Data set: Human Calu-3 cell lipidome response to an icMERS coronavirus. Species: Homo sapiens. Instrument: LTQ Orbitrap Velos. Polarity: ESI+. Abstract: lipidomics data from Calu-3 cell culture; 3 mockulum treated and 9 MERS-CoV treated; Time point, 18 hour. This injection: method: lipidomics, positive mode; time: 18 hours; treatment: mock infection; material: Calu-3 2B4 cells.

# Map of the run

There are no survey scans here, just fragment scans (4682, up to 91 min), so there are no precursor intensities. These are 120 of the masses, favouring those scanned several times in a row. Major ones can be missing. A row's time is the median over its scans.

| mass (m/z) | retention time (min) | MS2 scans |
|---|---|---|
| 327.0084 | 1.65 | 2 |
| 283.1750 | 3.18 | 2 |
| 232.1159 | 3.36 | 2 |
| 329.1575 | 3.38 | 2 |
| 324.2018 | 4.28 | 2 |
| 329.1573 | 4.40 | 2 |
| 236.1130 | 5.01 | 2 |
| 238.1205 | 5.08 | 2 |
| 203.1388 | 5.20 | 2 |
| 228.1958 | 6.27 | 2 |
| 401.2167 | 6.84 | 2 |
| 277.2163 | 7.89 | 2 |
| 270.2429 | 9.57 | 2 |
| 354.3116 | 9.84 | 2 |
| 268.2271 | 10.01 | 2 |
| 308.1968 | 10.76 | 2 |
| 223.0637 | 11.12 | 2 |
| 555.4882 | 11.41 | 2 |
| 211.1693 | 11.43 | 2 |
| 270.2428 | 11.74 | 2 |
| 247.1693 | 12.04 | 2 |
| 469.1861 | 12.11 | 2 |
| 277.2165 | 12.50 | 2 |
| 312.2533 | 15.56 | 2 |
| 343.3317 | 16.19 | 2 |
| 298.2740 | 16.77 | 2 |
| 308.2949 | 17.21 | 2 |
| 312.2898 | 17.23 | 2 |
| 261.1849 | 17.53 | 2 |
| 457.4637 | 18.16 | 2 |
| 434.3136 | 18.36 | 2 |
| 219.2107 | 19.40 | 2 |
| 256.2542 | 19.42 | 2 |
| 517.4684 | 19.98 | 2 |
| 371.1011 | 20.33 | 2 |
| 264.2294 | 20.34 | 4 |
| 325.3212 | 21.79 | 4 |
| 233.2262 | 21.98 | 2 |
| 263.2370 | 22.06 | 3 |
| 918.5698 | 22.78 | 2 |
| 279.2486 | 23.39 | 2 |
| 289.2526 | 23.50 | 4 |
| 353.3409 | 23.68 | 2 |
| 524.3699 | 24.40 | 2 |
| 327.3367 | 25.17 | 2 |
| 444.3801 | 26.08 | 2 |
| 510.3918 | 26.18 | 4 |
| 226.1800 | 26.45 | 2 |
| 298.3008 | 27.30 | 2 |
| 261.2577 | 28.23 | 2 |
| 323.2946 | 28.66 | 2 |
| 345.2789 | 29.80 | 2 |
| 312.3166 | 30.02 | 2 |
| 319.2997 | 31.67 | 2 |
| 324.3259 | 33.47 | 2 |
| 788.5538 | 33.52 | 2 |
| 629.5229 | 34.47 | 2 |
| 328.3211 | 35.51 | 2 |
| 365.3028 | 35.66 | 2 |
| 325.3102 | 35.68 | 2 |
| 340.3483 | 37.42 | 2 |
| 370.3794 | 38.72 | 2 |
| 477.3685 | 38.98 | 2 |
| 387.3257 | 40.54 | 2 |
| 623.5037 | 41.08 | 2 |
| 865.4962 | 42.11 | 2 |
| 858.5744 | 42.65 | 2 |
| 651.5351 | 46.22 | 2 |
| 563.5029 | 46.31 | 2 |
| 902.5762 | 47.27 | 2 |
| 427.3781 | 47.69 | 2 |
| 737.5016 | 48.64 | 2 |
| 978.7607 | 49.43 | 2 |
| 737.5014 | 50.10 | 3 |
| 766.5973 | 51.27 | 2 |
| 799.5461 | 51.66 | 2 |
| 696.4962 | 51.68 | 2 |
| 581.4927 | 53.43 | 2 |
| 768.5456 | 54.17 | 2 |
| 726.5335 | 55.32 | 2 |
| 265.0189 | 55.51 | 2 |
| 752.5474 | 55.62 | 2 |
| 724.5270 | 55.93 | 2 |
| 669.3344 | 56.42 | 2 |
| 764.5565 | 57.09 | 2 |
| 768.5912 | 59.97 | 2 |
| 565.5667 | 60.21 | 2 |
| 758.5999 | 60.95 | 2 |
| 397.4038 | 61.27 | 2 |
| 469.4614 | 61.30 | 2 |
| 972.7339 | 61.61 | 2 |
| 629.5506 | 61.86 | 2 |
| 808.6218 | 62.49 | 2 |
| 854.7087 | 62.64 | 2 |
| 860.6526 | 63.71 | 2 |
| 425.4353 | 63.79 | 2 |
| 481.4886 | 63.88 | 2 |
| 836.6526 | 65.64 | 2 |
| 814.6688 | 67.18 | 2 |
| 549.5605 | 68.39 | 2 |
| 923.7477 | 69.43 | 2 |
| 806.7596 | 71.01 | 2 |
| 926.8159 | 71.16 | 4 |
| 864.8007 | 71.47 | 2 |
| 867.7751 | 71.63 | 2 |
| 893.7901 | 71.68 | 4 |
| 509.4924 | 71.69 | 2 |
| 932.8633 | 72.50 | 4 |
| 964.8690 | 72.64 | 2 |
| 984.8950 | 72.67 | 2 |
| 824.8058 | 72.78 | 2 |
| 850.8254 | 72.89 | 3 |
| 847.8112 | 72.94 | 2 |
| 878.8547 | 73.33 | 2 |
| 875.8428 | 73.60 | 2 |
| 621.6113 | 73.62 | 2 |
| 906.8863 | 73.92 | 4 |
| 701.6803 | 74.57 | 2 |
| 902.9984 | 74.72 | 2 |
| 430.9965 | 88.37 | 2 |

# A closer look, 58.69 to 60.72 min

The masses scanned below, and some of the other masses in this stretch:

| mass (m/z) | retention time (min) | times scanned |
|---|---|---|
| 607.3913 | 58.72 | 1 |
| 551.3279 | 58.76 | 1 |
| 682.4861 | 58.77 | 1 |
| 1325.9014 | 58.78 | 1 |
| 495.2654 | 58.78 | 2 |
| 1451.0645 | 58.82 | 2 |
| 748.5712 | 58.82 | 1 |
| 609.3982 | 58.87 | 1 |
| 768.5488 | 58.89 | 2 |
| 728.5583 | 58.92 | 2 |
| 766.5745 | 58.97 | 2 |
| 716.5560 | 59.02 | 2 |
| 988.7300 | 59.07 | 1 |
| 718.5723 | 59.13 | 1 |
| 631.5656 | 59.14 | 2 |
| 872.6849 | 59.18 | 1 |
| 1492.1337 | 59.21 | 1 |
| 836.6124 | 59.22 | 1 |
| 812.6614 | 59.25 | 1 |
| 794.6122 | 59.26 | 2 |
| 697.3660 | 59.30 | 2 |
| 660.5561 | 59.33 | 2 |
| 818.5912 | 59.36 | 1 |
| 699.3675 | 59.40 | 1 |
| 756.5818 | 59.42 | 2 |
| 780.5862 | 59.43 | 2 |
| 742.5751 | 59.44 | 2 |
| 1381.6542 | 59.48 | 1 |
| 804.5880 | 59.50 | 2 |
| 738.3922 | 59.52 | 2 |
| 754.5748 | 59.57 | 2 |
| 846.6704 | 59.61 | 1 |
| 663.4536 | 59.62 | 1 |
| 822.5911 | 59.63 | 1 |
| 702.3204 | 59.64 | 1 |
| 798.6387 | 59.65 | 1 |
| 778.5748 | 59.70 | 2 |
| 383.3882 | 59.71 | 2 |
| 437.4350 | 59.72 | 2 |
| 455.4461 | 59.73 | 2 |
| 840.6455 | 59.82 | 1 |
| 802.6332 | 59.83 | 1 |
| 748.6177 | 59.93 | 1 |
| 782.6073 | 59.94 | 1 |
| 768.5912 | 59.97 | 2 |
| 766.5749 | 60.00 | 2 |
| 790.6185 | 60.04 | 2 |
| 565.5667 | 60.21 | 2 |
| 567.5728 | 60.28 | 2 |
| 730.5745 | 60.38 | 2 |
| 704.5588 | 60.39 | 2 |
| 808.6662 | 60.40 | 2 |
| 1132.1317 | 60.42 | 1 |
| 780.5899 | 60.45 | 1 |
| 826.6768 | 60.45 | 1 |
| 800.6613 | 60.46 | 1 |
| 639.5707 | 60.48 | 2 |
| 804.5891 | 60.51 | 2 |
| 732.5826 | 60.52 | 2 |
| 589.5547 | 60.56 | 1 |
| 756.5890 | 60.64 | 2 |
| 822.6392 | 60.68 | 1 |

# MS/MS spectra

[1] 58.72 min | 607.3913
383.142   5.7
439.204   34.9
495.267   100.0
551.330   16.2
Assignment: Ion C38H56O4P+, likely [M+H]+ of C38H55O4P; structure open. Class: Organic phosphoric acids and derivatives.
Fragment ions: 551.330: C34H48O4P+ loss of C4H8; 495.267: C30H40O4P+ loss of C8H16; 439.204: C26H32O4P+ loss of C12H24; 383.142: C22H24O4P+
Ranked candidates for C38H55O4P [M+H]+: CC(C)(C)c1ccc(OP(=O)(Oc2ccc(C(C)(C)C)cc2C(C)(C)C)Oc2ccc(C(C)(C)C)cc2C(C)(C)C)cc1 (in silico), p=0.16; (2-tert-butylphenyl) bis(2,4-ditert-butylphenyl) phosphate, CC(C)(C)c1ccc(OP(=O)(Oc2ccccc2C(C)(C)C)Oc2ccc(C(C)(C)C)cc2C(C)(C)C)c(C(C)(C)C)c1, p=0.04; not listed, p=0.80

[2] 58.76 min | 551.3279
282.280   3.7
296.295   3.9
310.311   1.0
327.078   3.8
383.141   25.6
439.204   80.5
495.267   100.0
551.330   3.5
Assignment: [M+H]+ of C34H47O4P; best candidate, uncertain: bis(2,4-ditert-butylphenyl) phenyl phosphate, CC(C)(C)c1ccc(OP(=O)(Oc2ccccc2)Oc2ccc(C(C)(C)C)cc2C(C)(C)C)c(C(C)(C)C)c1. Class: Organic phosphoric acids and derivatives.
Fragment ions: 551.330: C34H48O4P+ precursor; 495.267: C30H40O4P+ loss of C4H8; 439.204: C26H32O4P+ loss of C8H16; 383.141: C22H24O4P+ loss of C12H24
Ranked candidates for C34H47O4P [M+H]+: bis(2,4-ditert-butylphenyl) phenyl phosphate, CC(C)(C)c1ccc(OP(=O)(Oc2ccccc2)Oc2ccc(C(C)(C)C)cc2C(C)(C)C)c(C(C)(C)C)c1, p=0.55; not listed, p=0.45

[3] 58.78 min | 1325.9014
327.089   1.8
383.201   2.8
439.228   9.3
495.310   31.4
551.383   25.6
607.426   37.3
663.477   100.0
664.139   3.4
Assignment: Ion formula probably C84H127O8P2+. This ion alone may not settle the call. Some main peaks are unassigned, so the spectrum may be mixed.

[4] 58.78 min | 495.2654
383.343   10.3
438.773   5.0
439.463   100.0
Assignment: Composition C30H40O4P+; not identified further. This scan alone may not settle the call. Some main peaks are unassigned, so the spectrum may be mixed.

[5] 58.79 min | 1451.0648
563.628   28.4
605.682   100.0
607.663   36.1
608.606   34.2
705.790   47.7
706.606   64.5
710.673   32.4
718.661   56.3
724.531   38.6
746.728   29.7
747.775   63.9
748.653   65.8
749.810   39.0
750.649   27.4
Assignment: Ion formula probably C79H154NO17P2+. This scan alone may not settle the call. Some main peaks are unassigned, so the spectrum may be mixed.

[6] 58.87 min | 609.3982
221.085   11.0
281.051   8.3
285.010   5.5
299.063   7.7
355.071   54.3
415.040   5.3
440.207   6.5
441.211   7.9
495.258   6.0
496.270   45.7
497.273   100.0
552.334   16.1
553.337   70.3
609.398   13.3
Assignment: Likely siloxane background ion.

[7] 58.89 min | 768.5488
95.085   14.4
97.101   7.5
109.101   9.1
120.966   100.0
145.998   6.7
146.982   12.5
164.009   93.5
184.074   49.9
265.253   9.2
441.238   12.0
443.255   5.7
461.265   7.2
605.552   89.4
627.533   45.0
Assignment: Composition C41H80NNaO8P+; not identified further. Class: Glycerophospholipids.
Fragment ions: 627.533: C39H72NaO4+ loss of C2H8NO4P; 605.552: C39H73O4+ loss of C2H7NNaO4P; 441.238: C21H39NaO6P+; 265.253: C18H33O+; 164.009: C2H8NNaO4P+; 146.982: C2H5NaO4P+; 145.998: C2H6NNaO3P+; 109.101: C8H13+; 97.101: C7H13+; 95.085: C7H11+

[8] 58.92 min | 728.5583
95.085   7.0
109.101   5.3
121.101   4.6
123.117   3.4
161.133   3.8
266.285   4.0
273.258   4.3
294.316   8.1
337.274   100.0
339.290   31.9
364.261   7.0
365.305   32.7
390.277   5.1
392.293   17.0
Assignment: Ion C41H79NO7P+, likely [M+H]+ of C41H78NO7P; structure open.
Fragment ions: 392.293: C20H43NO4P+; 390.277: C20H41NO4P+; 365.305: C23H41O3+; 364.261: C18H39NO4P+; 339.290: C21H39O3+; 337.274: C21H37O3+; 294.316: C20H40N+; 273.258: C20H33+; 266.285: C18H36N+; 121.101: C9H13+; 109.101: C8H13+; 95.085: C7H11+

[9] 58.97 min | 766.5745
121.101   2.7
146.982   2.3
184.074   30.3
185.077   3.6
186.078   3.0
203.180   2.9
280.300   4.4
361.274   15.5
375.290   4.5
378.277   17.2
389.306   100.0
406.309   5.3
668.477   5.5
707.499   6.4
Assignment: Composition C44H81NO7P+; not identified further. Class: Glycerophospholipids.
Fragment ions: 707.499: C41H72O7P+ loss of C3H9N; 406.309: C21H45NO4P+; 389.306: C25H41O3+; 378.277: C19H41NO4P+; 375.290: C24H39O3+; 361.274: C23H37O3+; 280.300: C19H38N+; 184.074: C5H15NO4P+

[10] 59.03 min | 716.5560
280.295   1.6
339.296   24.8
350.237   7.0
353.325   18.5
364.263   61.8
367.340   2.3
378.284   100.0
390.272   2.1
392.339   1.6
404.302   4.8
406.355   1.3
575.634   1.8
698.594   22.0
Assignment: Ion formula probably C40H79NO7P+.

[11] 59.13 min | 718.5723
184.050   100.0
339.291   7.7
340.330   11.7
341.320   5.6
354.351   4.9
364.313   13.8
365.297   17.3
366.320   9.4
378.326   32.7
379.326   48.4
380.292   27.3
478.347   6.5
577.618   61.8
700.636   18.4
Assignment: Ion formula probably C40H81NO7P+. This scan alone may not settle the call.
Fragment ions: 380.292: C19H43NO4P+; 341.320: C25H41+; 339.291: C21H39O3+

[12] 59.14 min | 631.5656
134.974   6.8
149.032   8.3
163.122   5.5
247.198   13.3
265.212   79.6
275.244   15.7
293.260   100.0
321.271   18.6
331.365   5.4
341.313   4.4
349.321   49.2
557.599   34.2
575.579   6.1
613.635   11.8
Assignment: Ion formula probably C41H75O4+. This scan alone may not settle the call.

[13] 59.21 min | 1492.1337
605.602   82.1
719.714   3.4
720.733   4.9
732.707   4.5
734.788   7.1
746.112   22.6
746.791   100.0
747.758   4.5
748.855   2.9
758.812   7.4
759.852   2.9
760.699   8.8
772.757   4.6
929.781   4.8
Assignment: Ion formula probably C82H161N2O16P2+. This ion alone may not settle the call. Some main peaks are unassigned, so the spectrum may be mixed.

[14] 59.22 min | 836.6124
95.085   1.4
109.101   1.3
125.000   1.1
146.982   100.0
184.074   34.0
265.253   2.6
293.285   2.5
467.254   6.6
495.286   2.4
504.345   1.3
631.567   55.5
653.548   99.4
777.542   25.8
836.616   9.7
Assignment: Ion C46H88NNaO8P+, likely [M+Na]+ of C46H88NO8P; structure open. This scan alone may not settle the call.
Fragment ions: 836.616: C46H88NNaO8P+ precursor; 777.542: C43H79NaO8P+ loss of C3H9N; 467.254: C23H41NaO6P+; 146.982: C2H5NaO4P+

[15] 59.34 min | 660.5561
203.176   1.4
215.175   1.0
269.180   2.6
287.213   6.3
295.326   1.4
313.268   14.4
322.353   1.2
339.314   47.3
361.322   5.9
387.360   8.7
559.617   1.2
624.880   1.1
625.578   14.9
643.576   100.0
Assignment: Composition C41H74NO5+; not identified further. This scan alone may not settle the call. Some main peaks are unassigned, so the spectrum may be mixed.

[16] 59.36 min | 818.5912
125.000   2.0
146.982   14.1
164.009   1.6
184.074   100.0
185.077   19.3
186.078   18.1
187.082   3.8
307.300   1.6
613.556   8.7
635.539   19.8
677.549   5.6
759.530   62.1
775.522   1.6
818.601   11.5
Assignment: Tentatively the lipid PC 36:2;O2 (C44H84NO10P, [M+H]+). This spectrum alone may not be enough to confirm it.
Fragment ions: 818.601: C44H85NO10P+ precursor; 677.549: C38H78O7P+ loss of C6H7NO3; 613.556: C41H73O3+; 184.074: C5H15NO4P+

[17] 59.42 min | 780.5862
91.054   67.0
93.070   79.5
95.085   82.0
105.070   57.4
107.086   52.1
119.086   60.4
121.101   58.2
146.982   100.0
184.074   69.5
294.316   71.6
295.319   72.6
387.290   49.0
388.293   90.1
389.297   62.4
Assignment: Small ions: 121.101 C9H13+, 119.086 C9H11+, 107.086 C8H11+, 105.070 C8H9+, 95.085 C7H11+, 93.070 C7H9+, 91.054 C7H7+. Commonly read as 91.054 (benzyl or tropylium), though other structures fit. No confident formula. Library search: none.

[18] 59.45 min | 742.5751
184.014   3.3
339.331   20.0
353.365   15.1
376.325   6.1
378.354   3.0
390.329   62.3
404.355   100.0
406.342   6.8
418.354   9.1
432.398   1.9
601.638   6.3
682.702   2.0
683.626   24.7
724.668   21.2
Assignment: Ion formula probably C42H81NO7P+. This scan alone may not settle the call.

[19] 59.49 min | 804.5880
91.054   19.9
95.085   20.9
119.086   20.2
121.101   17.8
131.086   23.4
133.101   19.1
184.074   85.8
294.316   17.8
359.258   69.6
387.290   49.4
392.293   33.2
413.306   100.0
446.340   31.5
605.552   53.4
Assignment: Composition C47H83NO7P+; not identified further. Class: Glycerophospholipids.
Fragment ions: 605.552: C39H73O4+ loss of C8H10NO3P; 446.340: C24H49NO4P+; 413.306: C27H41O3+; 392.293: C20H43NO4P+; 387.290: C25H39O3+; 359.258: C23H35O3+; 294.316: C20H40N+; 184.074: C5H15NO4P+; 133.101: C10H13+; 131.086: C10H11+; 121.101: C9H13+; 119.086: C9H11+; 95.085: C7H11+; 91.054: C7H7+

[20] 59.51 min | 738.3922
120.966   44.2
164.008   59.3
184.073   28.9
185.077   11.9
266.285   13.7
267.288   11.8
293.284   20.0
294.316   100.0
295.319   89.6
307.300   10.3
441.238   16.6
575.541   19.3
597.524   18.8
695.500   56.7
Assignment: No confident formula. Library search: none.

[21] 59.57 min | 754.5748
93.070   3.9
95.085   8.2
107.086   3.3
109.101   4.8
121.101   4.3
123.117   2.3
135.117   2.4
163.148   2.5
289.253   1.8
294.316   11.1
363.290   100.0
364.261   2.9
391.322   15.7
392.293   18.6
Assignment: Composition C43H81NO7P+; not identified further.
Fragment ions: 392.293: C20H43NO4P+; 391.322: C25H43O3+; 363.290: C23H39O3+; 294.316: C20H40N+; 121.101: C9H13+; 109.101: C8H13+; 95.085: C7H11+

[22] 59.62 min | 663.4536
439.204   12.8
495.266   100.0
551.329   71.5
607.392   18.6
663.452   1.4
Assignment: [M+H]+ of C42H63O4P; probably Tris(2,4-di-tert-butylphenyl)phosphate, CC(C)(C)c1ccc(OP(=O)(Oc2ccc(C(C)(C)C)cc2C(C)(C)C)Oc2ccc(C(C)(C)C)cc2C(C)(C)C)c(C(C)(C)C)c1 or a near isomer.
Fragment ions: 663.452: C42H64O4P+ precursor; 607.392: C38H56O4P+ loss of C4H8; 551.329: C34H48O4P+ loss of C8H16; 495.266: C30H40O4P+ loss of C12H24; 439.204: C26H32O4P+
Ranked candidates for C42H63O4P [M+H]+: Tris(2,4-di-tert-butylphenyl)phosphate, CC(C)(C)c1ccc(OP(=O)(Oc2ccc(C(C)(C)C)cc2C(C)(C)C)Oc2ccc(C(C)(C)C)cc2C(C)(C)C)c(C(C)(C)C)c1, p=0.40; tris(3,5-ditert-butylphenyl) phosphate, CC(C)(C)c1cc(OP(=O)(Oc2cc(C(C)(C)C)cc(C(C)(C)C)c2)Oc2cc(C(C)(C)C)cc(C(C)(C)C)c2)cc(C(C)(C)C)c1, p=0.04; not listed, p=0.56

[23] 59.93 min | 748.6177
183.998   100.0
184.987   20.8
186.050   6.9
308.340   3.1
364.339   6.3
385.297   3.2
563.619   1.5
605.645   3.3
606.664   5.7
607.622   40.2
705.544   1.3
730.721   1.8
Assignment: Ion formula probably C42H87NO7P+. This scan alone may not settle the call. Some main peaks are unassigned, so the spectrum may be mixed.

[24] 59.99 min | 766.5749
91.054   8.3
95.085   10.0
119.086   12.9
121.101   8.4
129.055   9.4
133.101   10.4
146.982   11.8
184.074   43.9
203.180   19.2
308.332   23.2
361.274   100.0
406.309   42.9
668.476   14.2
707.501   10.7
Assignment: Composition C44H81NO7P+; not identified further. Class: Glycerophospholipids.
Fragment ions: 707.501: C41H72O7P+ loss of C3H9N; 668.476: C38H69O7P+•; 406.309: C21H45NO4P+; 361.274: C23H37O3+; 308.332: C21H42N+; 203.180: C15H23+; 184.074: C5H15NO4P+; 133.101: C10H13+; 129.055: C6H9O3+; 121.101: C9H13+; 119.086: C9H11+; 95.085: C7H11+; 91.054: C7H7+

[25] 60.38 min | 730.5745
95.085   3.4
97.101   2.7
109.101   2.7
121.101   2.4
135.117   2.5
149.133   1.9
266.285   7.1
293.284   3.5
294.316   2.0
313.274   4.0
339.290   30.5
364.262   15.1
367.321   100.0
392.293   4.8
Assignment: Composition C41H81NO7P+; not identified further.
Fragment ions: 392.293: C20H43NO4P+; 367.321: C23H43O3+; 364.262: C18H39NO4P+; 339.290: C21H39O3+; 313.274: C19H37O3+; 266.285: C18H36N+

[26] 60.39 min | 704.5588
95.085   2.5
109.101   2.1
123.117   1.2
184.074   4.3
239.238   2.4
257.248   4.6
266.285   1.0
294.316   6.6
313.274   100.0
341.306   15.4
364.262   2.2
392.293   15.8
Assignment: [M+H]+ of PE O-34:1, C39H78NO7P; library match, given at the level the spectrum supports. Sum composition; the individual chains are not resolved.
Fragment ions: 392.293: C20H43NO4P+; 364.262: C18H39NO4P+; 341.306: C21H41O3+; 313.274: C19H37O3+; 294.316: C20H40N+; 257.248: C16H33O2+; 239.238: C16H31O+; 184.074: C5H15NO4P+; 123.117: C9H15+; 109.101: C8H13+; 95.085: C7H11+

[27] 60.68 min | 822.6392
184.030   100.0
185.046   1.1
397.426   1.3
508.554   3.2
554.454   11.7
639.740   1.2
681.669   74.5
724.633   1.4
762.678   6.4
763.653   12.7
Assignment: Ion C48H89NO7P+, likely [M+H]+ of C48H88NO7P; structure open. This scan alone may not settle the call.
Fragment ions: 554.454: C29H65NO6P+

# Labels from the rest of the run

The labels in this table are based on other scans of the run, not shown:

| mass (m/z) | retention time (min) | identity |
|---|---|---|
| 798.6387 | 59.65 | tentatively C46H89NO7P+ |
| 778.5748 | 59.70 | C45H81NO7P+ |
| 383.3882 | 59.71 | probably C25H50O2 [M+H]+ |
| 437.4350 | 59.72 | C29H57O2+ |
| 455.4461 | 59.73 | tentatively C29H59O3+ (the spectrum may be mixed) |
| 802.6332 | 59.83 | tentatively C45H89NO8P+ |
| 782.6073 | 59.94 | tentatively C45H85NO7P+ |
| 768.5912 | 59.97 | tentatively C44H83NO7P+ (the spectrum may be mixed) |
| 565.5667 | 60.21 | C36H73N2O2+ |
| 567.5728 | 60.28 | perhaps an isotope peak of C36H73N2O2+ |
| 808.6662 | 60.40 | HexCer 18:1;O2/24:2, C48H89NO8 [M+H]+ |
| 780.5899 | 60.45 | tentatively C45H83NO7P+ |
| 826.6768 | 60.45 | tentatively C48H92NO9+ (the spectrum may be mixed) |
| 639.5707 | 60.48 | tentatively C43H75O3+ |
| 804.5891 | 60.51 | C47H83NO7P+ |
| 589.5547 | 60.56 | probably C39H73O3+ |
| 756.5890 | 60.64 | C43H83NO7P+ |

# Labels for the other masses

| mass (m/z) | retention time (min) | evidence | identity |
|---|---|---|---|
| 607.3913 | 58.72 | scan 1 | probably C38H55O4P [M+H]+ |
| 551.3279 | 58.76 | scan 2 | tentatively bis(2,4-ditert-butylphenyl) phenyl phosphate, C34H47O4P [M+H]+, usually a lab contaminant |
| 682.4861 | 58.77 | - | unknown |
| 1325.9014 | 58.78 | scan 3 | tentatively C84H127O8P2+ (the spectrum may be mixed) |
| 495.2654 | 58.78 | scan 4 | probably C30H40O4P+ (the spectrum may be mixed) |
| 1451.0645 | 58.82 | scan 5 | tentatively C79H154NO17P2+ (the spectrum may be mixed) |
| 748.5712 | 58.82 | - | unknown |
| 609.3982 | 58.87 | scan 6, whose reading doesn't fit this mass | unknown |
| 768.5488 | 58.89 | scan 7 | C41H80NNaO8P+ |
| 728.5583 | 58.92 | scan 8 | probably C41H78NO7P [M+H]+ |
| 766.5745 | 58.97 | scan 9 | C44H81NO7P+ |
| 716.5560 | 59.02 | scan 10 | tentatively C40H79NO7P+ |
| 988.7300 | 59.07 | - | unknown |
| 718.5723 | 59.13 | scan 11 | tentatively C40H81NO7P+ |
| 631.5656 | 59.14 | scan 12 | tentatively C41H75O4+ |
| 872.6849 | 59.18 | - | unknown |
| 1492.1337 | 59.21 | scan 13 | tentatively C82H161N2O16P2+ (the spectrum may be mixed) |
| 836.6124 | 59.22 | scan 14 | probably C46H88NO8P [M+Na]+ |
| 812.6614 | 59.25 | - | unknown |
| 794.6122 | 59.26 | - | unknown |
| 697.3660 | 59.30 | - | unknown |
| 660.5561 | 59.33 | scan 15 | probably C41H74NO5+ (the spectrum may be mixed) |
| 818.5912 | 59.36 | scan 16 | tentatively PC 36:2;O2, C44H84NO10P [M+H]+ |
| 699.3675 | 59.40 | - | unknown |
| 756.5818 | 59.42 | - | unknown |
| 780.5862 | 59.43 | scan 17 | unknown |
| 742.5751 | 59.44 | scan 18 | tentatively C42H81NO7P+ |
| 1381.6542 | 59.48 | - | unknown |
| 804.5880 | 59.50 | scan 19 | C47H83NO7P+ |
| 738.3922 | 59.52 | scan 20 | unknown |
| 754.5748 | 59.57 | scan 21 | C43H81NO7P+ |
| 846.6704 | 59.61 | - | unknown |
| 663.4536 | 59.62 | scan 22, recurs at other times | likely Tris(2,4-di-tert-butylphenyl)phosphate or an isomer, C42H63O4P [M+H]+, usually a lab contaminant (perhaps background, or a peak's tail) |
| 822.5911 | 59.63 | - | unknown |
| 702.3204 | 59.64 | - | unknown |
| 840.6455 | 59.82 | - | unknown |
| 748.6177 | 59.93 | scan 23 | tentatively C42H87NO7P+ (the spectrum may be mixed) |
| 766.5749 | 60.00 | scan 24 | C44H81NO7P+ |
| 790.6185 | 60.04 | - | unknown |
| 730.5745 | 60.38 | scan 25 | C41H81NO7P+ |
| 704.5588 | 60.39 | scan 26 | putatively PE O-34:1, C39H78NO7P [M+H]+ |
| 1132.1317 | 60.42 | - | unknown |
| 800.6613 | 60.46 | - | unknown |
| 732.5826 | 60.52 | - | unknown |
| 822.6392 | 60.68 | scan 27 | probably C48H88NO7P [M+H]+ |